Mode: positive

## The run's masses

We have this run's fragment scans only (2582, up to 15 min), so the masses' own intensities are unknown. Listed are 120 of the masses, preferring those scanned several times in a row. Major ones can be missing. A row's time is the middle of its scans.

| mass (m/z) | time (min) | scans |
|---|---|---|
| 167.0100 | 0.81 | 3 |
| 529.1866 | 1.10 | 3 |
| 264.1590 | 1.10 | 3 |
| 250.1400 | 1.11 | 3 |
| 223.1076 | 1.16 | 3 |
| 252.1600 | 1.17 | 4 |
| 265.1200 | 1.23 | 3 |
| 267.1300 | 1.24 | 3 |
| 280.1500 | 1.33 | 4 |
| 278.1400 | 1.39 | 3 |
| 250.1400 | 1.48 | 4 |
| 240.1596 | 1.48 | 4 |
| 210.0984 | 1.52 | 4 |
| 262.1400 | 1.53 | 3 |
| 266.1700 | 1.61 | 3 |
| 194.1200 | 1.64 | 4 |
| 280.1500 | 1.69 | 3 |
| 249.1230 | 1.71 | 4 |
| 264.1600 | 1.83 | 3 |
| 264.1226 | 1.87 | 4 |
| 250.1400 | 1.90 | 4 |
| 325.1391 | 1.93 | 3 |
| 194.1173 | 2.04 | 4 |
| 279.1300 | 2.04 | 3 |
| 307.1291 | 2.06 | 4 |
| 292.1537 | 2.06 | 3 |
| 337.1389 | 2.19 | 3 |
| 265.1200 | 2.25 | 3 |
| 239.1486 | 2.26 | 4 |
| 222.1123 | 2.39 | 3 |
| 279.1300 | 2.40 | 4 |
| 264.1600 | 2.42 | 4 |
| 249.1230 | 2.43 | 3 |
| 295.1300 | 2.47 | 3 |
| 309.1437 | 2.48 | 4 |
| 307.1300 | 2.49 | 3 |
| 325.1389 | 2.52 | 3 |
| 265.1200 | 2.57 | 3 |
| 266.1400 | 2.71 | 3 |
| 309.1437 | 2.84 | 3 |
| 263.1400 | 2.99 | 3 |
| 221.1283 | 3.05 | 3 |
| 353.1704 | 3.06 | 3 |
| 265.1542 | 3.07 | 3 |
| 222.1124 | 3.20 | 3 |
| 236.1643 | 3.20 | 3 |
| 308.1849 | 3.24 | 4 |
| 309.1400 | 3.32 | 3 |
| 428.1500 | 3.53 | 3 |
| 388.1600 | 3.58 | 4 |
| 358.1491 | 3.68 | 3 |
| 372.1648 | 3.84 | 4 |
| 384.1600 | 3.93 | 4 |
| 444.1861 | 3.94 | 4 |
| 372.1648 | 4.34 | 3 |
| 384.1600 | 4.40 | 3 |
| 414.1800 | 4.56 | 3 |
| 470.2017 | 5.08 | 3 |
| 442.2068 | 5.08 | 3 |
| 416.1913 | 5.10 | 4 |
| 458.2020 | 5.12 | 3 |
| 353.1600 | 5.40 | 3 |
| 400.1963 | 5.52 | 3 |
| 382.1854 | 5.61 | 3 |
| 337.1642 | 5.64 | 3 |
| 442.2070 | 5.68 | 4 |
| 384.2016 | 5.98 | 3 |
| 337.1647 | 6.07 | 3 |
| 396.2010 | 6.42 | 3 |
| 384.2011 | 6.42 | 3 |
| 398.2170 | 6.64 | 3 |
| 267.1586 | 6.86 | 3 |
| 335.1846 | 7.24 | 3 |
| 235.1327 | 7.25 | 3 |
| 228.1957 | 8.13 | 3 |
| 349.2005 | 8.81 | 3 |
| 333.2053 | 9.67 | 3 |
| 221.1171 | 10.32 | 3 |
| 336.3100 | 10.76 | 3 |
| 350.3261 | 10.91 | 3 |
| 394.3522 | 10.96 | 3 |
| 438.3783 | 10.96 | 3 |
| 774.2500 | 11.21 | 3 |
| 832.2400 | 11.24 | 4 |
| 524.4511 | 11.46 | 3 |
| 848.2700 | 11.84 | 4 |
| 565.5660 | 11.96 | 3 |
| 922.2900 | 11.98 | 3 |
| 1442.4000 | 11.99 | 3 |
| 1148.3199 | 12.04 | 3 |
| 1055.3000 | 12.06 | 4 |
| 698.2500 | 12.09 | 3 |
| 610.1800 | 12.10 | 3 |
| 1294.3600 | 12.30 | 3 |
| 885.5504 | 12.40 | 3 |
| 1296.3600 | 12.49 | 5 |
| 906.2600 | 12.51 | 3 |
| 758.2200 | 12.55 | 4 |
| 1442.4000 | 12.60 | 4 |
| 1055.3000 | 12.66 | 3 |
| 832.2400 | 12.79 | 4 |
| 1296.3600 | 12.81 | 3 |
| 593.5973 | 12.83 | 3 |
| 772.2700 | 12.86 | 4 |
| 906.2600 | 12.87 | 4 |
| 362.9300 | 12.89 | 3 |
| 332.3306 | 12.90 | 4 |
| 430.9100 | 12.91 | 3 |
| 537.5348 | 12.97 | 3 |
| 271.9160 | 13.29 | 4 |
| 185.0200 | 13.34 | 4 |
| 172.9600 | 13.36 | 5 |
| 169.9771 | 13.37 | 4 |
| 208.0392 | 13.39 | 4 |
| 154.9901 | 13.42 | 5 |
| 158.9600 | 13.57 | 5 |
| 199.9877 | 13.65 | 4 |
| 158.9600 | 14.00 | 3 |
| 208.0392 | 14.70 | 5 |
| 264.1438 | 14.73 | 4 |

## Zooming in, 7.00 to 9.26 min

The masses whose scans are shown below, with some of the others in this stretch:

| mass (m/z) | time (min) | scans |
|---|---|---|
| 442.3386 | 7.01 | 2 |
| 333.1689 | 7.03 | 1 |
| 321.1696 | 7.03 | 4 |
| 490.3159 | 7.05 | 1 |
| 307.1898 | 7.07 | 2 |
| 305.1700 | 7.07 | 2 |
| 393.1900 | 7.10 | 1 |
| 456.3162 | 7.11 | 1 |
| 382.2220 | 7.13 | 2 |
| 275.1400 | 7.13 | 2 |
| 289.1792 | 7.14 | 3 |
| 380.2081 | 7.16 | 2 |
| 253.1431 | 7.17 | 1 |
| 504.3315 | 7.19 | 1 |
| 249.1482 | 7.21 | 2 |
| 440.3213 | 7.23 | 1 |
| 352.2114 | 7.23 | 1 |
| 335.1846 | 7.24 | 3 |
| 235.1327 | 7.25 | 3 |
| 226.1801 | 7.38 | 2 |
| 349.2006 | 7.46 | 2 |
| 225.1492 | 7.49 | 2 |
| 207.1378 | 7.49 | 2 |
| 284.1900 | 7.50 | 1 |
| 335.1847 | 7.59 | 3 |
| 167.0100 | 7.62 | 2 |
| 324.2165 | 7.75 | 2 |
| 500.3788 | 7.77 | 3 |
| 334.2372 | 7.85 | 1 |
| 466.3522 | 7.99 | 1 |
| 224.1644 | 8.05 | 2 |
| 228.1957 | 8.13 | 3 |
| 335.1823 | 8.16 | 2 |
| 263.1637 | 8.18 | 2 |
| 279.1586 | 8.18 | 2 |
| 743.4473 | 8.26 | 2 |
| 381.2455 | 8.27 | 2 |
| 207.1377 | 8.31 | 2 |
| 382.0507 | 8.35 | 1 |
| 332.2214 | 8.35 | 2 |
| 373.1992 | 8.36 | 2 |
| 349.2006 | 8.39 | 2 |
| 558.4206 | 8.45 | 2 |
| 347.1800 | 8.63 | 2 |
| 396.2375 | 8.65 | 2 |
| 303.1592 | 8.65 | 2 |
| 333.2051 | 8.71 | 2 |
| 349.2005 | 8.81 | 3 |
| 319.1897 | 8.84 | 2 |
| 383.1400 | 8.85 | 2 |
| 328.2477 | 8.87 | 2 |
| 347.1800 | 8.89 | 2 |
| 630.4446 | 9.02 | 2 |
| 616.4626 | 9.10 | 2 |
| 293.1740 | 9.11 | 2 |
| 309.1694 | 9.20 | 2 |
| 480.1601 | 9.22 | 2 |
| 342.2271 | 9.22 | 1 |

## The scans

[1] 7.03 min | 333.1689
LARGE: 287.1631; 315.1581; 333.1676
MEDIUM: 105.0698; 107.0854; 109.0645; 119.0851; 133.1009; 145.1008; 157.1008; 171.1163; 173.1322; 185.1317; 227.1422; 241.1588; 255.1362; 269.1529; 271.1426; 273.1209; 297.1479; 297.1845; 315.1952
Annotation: The ion is C19H25O5+. Confidence 1.00.
Assigned peaks:
105.0698 C8H9+
107.0854 C8H11+
109.0645 C7H9O+
119.0851 C9H11+
133.1009 C10H13+
145.1008 C11H13+
157.1008 C12H13+
171.1163 C13H15+
173.1322 C13H17+
185.1317 C14H17+
227.1422 C16H19O+
241.1588 C17H21O+
269.1529 C18H21O2+
287.1631 C18H23O3+
297.1479 C19H21O3+
315.1581 C19H23O4+
333.1676 C19H25O5+ (precursor)

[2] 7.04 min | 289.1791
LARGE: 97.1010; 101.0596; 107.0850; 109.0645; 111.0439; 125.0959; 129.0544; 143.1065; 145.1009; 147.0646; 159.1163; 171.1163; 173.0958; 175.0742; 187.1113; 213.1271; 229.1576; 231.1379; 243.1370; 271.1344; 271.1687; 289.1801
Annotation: The ion is C18H25O3+. Confidence 1.00.
Assigned peaks:
97.1010 C7H13+
101.0596 C5H9O2+
107.0850 C8H11+
109.0645 C7H9O+
111.0439 C6H7O2+
125.0959 C8H13O+
129.0544 C6H9O3+
143.1065 C8H15O2+
145.1009 C11H13+
159.1163 C12H15+
171.1163 C13H15+
173.0958 C12H13O+
175.0742 C11H11O2+
187.1113 C13H15O+
213.1271 C15H17O+
229.1576 C16H21O+
231.1379 C15H19O2+
243.1370 C16H19O2+
271.1687 C18H23O2+
289.1801 C18H25O3+ (precursor)

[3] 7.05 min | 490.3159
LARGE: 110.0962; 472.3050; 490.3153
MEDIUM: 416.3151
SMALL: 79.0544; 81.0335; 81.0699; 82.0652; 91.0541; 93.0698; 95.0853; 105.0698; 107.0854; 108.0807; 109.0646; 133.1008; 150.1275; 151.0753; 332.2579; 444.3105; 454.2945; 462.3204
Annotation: The ion is C28H44NO6+. Confidence 1.00.
Assigned peaks:
93.0698 C7H9+
110.0962 C7H12N+
416.3151 C26H42NO3+
472.3050 C28H42NO5+
490.3153 C28H44NO6+ (precursor)

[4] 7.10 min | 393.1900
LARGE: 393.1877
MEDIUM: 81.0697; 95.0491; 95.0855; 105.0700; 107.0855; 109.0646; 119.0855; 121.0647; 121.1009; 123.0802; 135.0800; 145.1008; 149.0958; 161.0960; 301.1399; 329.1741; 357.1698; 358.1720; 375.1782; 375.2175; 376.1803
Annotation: C21H29O7+; most likely C21H28O7 as [M+H]+. No structure assigned. Confidence 0.88.
Assigned peaks:
81.0697 C6H9+
95.0491 C6H7O+
95.0855 C7H11+
105.0700 C8H9+
107.0855 C8H11+
109.0646 C7H9O+
119.0855 C9H11+
121.0647 C8H9O+
121.1009 C9H13+
123.0802 C8H11O+
135.0800 C9H11O+
145.1008 C11H13+
149.0958 C10H13O+
161.0960 C11H13O+
329.1741 C20H25O4+
357.1698 C21H25O5+
393.1877 C21H29O7+ (precursor)

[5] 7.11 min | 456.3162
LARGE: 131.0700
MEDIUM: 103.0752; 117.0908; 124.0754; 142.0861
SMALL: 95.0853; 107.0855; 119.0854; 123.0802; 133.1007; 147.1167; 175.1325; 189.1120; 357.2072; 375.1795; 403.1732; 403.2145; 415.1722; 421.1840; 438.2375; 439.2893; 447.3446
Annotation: C21H46NO9+; most likely C21H42O9 as [M+NH4]+. No structure assigned. Confidence 0.93. Likely class: Organooxygen compounds.
Assigned peaks:
103.0752 C5H11O2+
117.0908 C6H13O2+
131.0700 C6H11O3+
Possible structures for C21H42O9 [M+NH4]+ (probability):
CC(O)COC(C)COC(C)COC(C)COC(C)COC(C)COC(C)C(=O)O (in silico): 19%
CC(O)COC(C)COC(C)COC(C)COC(C)COC(C)COCCC(=O)O: 8%
not listed: 73%

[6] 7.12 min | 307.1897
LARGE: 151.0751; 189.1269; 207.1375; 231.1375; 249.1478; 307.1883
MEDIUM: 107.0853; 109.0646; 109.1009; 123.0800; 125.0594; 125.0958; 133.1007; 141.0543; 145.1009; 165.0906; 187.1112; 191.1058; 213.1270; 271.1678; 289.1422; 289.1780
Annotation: The ion is C18H27O4+. Confidence 1.00.
Assigned peaks:
107.0853 C8H11+
109.0646 C7H9O+
109.1009 C8H13+
123.0800 C8H11O+
125.0594 C7H9O2+
125.0958 C8H13O+
133.1007 C10H13+
141.0543 C7H9O3+
145.1009 C11H13+
151.0751 C9H11O2+
165.0906 C10H13O2+
187.1112 C13H15O+
189.1269 C13H17O+
191.1058 C12H15O2+
207.1375 C13H19O2+
213.1270 C15H17O+
231.1375 C15H19O2+
249.1478 C15H21O3+
271.1678 C18H23O2+
307.1883 C18H27O4+ (precursor)

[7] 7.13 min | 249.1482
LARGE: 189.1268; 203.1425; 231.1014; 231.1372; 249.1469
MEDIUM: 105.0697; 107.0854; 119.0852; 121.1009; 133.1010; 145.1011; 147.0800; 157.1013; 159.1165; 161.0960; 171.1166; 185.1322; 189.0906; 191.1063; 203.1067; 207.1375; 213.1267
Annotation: The ion is C15H21O3+. Confidence 1.00. Likely class: Prenol lipids.
Assigned peaks:
105.0697 C8H9+
107.0854 C8H11+
119.0852 C9H11+
121.1009 C9H13+
133.1010 C10H13+
145.1011 C11H13+
147.0800 C10H11O+
157.1013 C12H13+
159.1165 C12H15+
161.0960 C11H13O+
171.1166 C13H15+
185.1322 C14H17+
189.0906 C12H13O2+
189.1268 C13H17O+
191.1063 C12H15O2+
203.1067 C13H15O2+
203.1425 C14H19O+
207.1375 C13H19O2+
213.1267 C15H17O+
231.1372 C15H19O2+
249.1469 C15H21O3+ (precursor)

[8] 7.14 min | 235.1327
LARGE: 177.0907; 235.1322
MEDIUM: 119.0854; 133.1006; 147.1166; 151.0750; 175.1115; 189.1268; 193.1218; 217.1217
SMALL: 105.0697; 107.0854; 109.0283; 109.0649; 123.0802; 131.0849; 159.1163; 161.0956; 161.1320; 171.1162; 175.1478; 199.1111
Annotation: The ion is C14H19O3+. Confidence 1.00.
Assigned peaks:
105.0697 C8H9+
107.0854 C8H11+
109.0283 C6H5O2+
109.0649 C7H9O+
119.0854 C9H11+
123.0802 C8H11O+
131.0849 C10H11+
133.1006 C10H13+
147.1166 C11H15+
151.0750 C9H11O2+
159.1163 C12H15+
161.0956 C11H13O+
161.1320 C12H17+
171.1162 C13H15+
175.1115 C12H15O+
177.0907 C11H13O2+
189.1268 C13H17O+
193.1218 C12H17O2+
199.1111 C14H15O+
217.1217 C14H17O2+
235.1322 C14H19O3+ (precursor)

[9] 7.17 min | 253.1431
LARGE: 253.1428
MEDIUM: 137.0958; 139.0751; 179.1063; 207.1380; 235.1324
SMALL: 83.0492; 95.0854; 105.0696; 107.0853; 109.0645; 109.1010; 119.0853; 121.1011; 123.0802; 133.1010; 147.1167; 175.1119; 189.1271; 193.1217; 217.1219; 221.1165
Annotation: C14H21O4+; most likely C14H20O4 as [M+H]+. No structure assigned. Confidence 0.86.
Assigned peaks:
83.0492 C5H7O+
95.0854 C7H11+
105.0696 C8H9+
107.0853 C8H11+
109.0645 C7H9O+
109.1010 C8H13+
119.0853 C9H11+
121.1011 C9H13+
123.0802 C8H11O+
133.1010 C10H13+
137.0958 C9H13O+
139.0751 C8H11O2+
147.1167 C11H15+
175.1119 C12H15O+
179.1063 C11H15O2+
189.1271 C13H17O+
193.1217 C12H17O2+
207.1380 C13H19O2+
217.1219 C14H17O2+
221.1165 C13H17O3+
235.1324 C14H19O3+
253.1428 C14H21O4+ (precursor)

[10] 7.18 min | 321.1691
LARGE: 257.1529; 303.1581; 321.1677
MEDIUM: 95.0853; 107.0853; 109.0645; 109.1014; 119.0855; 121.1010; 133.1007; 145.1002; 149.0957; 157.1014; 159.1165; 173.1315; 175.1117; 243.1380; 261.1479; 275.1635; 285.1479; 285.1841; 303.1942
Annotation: C18H25O5+; most likely C18H24O5 as [M+H]+. No structure assigned. Confidence 0.89.
Assigned peaks:
95.0853 C7H11+
107.0853 C8H11+
109.0645 C7H9O+
109.1014 C8H13+
119.0855 C9H11+
121.1010 C9H13+
133.1007 C10H13+
145.1002 C11H13+
149.0957 C10H13O+
157.1014 C12H13+
159.1165 C12H15+
173.1315 C13H17+
175.1117 C12H15O+
243.1380 C16H19O2+
257.1529 C17H21O2+
261.1479 C16H21O3+
275.1635 C17H23O3+
285.1479 C18H21O3+
303.1581 C18H23O4+
321.1677 C18H25O5+ (precursor)

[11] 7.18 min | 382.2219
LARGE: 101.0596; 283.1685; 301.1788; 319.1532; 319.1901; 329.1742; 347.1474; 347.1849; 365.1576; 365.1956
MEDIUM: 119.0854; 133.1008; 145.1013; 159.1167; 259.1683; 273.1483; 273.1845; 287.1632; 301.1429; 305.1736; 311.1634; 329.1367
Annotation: C20H32NO6+; most likely C20H28O6 as [M+NH4]+. No structure assigned. Confidence 0.94.
Assigned peaks:
101.0596 C5H9O2+
119.0854 C9H11+
133.1008 C10H13+
145.1013 C11H13+
159.1167 C12H15+
259.1683 C17H23O2+
273.1483 C17H21O3+
273.1845 C18H25O2+
283.1685 C19H23O2+
287.1632 C18H23O3+
301.1429 C18H21O4+
301.1788 C19H25O3+
305.1736 C18H25O4+
311.1634 C20H23O3+
319.1532 C18H23O5+
319.1901 C19H27O4+
329.1742 C20H25O4+
347.1849 C20H27O5+
365.1956 C20H29O6+

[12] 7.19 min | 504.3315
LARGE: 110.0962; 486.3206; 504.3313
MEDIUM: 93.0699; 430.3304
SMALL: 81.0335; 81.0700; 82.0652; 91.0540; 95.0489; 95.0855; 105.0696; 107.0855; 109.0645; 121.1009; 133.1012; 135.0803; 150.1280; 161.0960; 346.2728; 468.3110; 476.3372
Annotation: The ion is C29H46NO6+. Confidence 1.00.
Assigned peaks:
81.0700 C6H9+
93.0699 C7H9+
110.0962 C7H12N+
430.3304 C27H44NO3+
486.3206 C29H44NO5+
504.3313 C29H46NO6+ (precursor)

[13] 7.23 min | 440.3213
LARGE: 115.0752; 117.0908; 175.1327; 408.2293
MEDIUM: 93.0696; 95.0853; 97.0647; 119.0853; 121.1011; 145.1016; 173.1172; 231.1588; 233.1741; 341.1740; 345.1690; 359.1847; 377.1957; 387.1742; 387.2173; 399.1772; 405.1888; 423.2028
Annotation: C21H46NO8+; most likely C21H42O8 as [M+NH4]+. No structure assigned. Confidence 0.94.
Assigned peaks:
93.0696 C7H9+
95.0853 C7H11+
97.0647 C6H9O+
115.0752 C6H11O2+
117.0908 C6H13O2+
119.0853 C9H11+
121.1011 C9H13+
145.1016 C11H13+
173.1172 C9H17O3+
175.1327 C9H19O3+
231.1588 C12H23O4+
233.1741 C12H25O4+

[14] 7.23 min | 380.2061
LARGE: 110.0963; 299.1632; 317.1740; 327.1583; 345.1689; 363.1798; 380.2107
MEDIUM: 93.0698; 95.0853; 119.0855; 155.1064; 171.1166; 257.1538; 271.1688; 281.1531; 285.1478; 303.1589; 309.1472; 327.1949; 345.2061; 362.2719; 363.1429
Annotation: The ion is C20H30NO6+. Confidence 1.00.
Assigned peaks:
93.0698 C7H9+
95.0853 C7H11+
119.0855 C9H11+
155.1064 C9H15O2+
171.1166 C13H15+
257.1538 C17H21O2+
271.1688 C18H23O2+
281.1531 C19H21O2+
285.1478 C18H21O3+
299.1632 C19H23O3+
303.1589 C18H23O4+
309.1472 C20H21O3+
317.1740 C19H25O4+
327.1583 C20H23O4+
345.1689 C20H25O5+
363.1798 C20H27O6+

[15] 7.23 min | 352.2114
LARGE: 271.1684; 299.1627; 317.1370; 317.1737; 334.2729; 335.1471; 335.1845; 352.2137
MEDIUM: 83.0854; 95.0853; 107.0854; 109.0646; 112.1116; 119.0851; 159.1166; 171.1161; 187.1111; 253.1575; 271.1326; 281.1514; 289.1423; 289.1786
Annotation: C19H30NO5+; most likely C19H26O5 as [M+NH4]+. No structure assigned. Confidence 0.97.
Assigned peaks:
83.0854 C6H11+
95.0853 C7H11+
107.0854 C8H11+
109.0646 C7H9O+
119.0851 C9H11+
159.1166 C12H15+
171.1161 C13H15+
187.1111 C13H15O+
253.1575 C18H21O+
271.1326 C17H19O3+
271.1684 C18H23O2+
289.1423 C17H21O4+
289.1786 C18H25O3+
299.1627 C19H23O3+
317.1737 C19H25O4+
335.1845 C19H27O5+
352.2137 C19H30NO5+ (precursor)

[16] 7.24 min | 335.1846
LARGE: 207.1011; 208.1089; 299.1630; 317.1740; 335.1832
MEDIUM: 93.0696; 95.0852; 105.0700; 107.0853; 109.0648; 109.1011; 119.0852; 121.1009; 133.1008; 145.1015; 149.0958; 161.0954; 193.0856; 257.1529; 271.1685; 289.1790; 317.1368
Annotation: Appears at about the same time as scan 15, and together they fit one molecule, C19H26O5, as [M+NH4]+ there and [M+H]+ here. The ion is then C19H27O5+.
Assigned peaks:
93.0696 C7H9+
95.0852 C7H11+
105.0700 C8H9+
107.0853 C8H11+
109.0648 C7H9O+
109.1011 C8H13+
119.0852 C9H11+
121.1009 C9H13+
133.1008 C10H13+
145.1015 C11H13+
149.0958 C10H13O+
161.0954 C11H13O+
193.0856 C11H13O3+
207.1011 C12H15O3+
208.1089 C12H16O3+•
257.1529 C17H21O2+
271.1685 C18H23O2+
289.1790 C18H25O3+
299.1630 C19H23O3+
317.1740 C19H25O4+
335.1832 C19H27O5+ (precursor)

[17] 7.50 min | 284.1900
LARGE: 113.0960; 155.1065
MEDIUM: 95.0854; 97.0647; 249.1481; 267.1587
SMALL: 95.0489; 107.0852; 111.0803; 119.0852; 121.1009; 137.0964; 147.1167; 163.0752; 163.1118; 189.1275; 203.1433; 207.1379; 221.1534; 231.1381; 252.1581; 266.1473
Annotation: Low-mass fragments fit 95.0854 C7H11+. No formula scored well. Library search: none.

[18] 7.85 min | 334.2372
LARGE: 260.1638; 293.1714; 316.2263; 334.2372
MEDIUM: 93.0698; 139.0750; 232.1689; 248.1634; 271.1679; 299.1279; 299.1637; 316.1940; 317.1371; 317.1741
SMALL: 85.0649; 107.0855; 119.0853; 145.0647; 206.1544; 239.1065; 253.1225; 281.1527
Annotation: C20H32NO3+; most likely C20H31NO3 as [M+H]+. No structure assigned. Confidence 0.70.
Assigned peaks:
85.0649 C5H9O+
93.0698 C7H9+
107.0855 C8H11+
119.0853 C9H11+
139.0750 C8H11O2+
232.1689 C15H22NO+
248.1634 C15H22NO2+
260.1638 C16H22NO2+
271.1679 C18H23O2+
316.2263 C20H30NO2+
334.2372 C20H32NO3+ (precursor)

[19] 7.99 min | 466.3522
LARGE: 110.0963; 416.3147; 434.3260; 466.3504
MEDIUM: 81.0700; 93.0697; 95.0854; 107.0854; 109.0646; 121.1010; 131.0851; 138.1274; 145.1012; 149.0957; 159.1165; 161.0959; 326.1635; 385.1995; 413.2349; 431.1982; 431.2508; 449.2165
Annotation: Ion formula probably C27H48NO5+. Confidence 0.88.
Assigned peaks:
81.0700 C6H9+
93.0697 C7H9+
95.0854 C7H11+
107.0854 C8H11+
109.0646 C7H9O+
110.0963 C7H12N+
121.1010 C9H13+
131.0851 C10H11+
138.1274 C9H16N+
145.1012 C11H13+
149.0957 C10H13O+
159.1165 C12H15+
161.0959 C11H13O+
416.3147 C26H42NO3+
434.3260 C26H44NO4+
466.3504 C27H48NO5+ (precursor)

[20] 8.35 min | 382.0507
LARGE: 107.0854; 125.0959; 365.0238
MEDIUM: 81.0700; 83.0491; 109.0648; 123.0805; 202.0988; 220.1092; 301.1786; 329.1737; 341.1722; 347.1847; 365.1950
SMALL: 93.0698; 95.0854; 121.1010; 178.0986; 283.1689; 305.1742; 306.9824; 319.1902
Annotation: Neutral losses: NH3 to 365.0238. Low-mass fragments fit 125.0959 C8H13O+, 123.0805 C8H11O+, 109.0648 C7H9O+, 107.0854 C8H11+, 83.0491 C5H7O+, 81.0700 C6H9+. Ranked ion formulas (unconfirmed): C17H17ClNO5S+, score 0.45. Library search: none.

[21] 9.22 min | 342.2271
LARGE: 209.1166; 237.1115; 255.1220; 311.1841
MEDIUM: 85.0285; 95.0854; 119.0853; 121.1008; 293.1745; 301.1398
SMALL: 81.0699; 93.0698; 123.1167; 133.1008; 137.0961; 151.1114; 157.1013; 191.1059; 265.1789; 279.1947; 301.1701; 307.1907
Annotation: C18H32NO5+; most likely C18H28O5 as [M+NH4]+. No structure assigned. Confidence 0.82.
Assigned peaks:
85.0285 C4H5O2+
95.0854 C7H11+
119.0853 C9H11+
121.1008 C9H13+
209.1166 C12H17O3+
255.1220 C13H19O5+
293.1745 C17H25O4+
307.1907 C18H27O4+
311.1841 C17H27O5+

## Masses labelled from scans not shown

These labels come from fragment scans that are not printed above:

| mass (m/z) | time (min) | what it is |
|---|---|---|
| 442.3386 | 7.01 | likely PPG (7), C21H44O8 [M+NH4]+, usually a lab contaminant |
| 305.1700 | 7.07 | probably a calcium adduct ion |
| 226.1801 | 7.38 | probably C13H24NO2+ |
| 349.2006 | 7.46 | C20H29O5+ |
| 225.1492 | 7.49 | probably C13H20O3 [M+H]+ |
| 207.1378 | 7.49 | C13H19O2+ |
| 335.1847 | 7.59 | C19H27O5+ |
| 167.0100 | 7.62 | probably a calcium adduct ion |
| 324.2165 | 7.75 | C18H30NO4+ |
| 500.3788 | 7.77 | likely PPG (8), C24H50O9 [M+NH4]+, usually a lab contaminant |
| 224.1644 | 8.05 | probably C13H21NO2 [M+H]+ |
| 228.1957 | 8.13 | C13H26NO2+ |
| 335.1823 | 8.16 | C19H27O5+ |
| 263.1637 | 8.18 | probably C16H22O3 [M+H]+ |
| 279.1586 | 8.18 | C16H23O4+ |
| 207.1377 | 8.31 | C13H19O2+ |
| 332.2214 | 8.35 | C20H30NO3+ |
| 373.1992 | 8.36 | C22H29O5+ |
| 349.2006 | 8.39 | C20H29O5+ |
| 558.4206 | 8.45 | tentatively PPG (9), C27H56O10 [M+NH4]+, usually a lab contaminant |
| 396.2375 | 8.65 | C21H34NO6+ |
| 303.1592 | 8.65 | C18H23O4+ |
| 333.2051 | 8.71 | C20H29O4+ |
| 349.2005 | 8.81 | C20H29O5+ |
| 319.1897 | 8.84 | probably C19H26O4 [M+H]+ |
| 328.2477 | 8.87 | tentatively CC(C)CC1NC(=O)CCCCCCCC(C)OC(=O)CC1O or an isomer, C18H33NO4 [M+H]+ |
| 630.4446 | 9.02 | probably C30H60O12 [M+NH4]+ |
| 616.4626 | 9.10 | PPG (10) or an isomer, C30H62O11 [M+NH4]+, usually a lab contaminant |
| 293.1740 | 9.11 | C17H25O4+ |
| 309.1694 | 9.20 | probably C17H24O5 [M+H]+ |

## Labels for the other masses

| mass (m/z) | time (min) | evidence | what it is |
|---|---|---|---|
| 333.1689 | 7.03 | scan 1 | C19H25O5+ |
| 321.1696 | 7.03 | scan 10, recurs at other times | probably C18H24O5 [M+H]+ (perhaps background, or a peak's tail) |
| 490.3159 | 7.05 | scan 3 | C28H44NO6+ |
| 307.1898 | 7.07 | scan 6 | C18H27O4+ |
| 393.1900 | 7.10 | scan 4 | probably C21H28O7 [M+H]+ |
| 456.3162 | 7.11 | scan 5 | probably C21H42O9 [M+NH4]+ |
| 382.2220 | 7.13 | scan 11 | probably C20H28O6 [M+NH4]+ |
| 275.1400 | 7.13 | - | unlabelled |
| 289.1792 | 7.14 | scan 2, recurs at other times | C18H25O3+ (perhaps background, or a peak's tail) |
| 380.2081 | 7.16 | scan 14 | C20H30NO6+ |
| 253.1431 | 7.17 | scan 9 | probably C14H20O4 [M+H]+ |
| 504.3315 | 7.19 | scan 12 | C29H46NO6+ |
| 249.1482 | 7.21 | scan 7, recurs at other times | C15H21O3+ (perhaps background, or a peak's tail) |
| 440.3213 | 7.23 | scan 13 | probably C21H42O8 [M+NH4]+ |
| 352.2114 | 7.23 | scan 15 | probably C19H26O5 [M+NH4]+ |
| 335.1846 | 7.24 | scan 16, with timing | probably [M+H]+ of the molecule that gives 352.2114 (C19H26O5) |
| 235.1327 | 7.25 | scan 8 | C14H19O3+ |
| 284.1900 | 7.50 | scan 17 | unlabelled |
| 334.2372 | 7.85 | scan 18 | probably C20H31NO3 [M+H]+ |
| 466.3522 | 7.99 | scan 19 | tentatively C27H48NO5+ |
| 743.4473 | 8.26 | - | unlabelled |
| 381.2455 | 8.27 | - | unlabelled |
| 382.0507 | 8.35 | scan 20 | unlabelled |
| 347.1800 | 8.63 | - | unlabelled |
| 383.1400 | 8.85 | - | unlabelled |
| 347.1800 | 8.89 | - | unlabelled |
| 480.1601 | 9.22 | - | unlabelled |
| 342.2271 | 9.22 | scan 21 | probably C18H28O5 [M+NH4]+ |

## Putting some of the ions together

- At 7.23 min, 2 masses probably come from one molecule, C19H26O5: 352.2114 [M+NH4]+ and 335.1846 [M+H]+.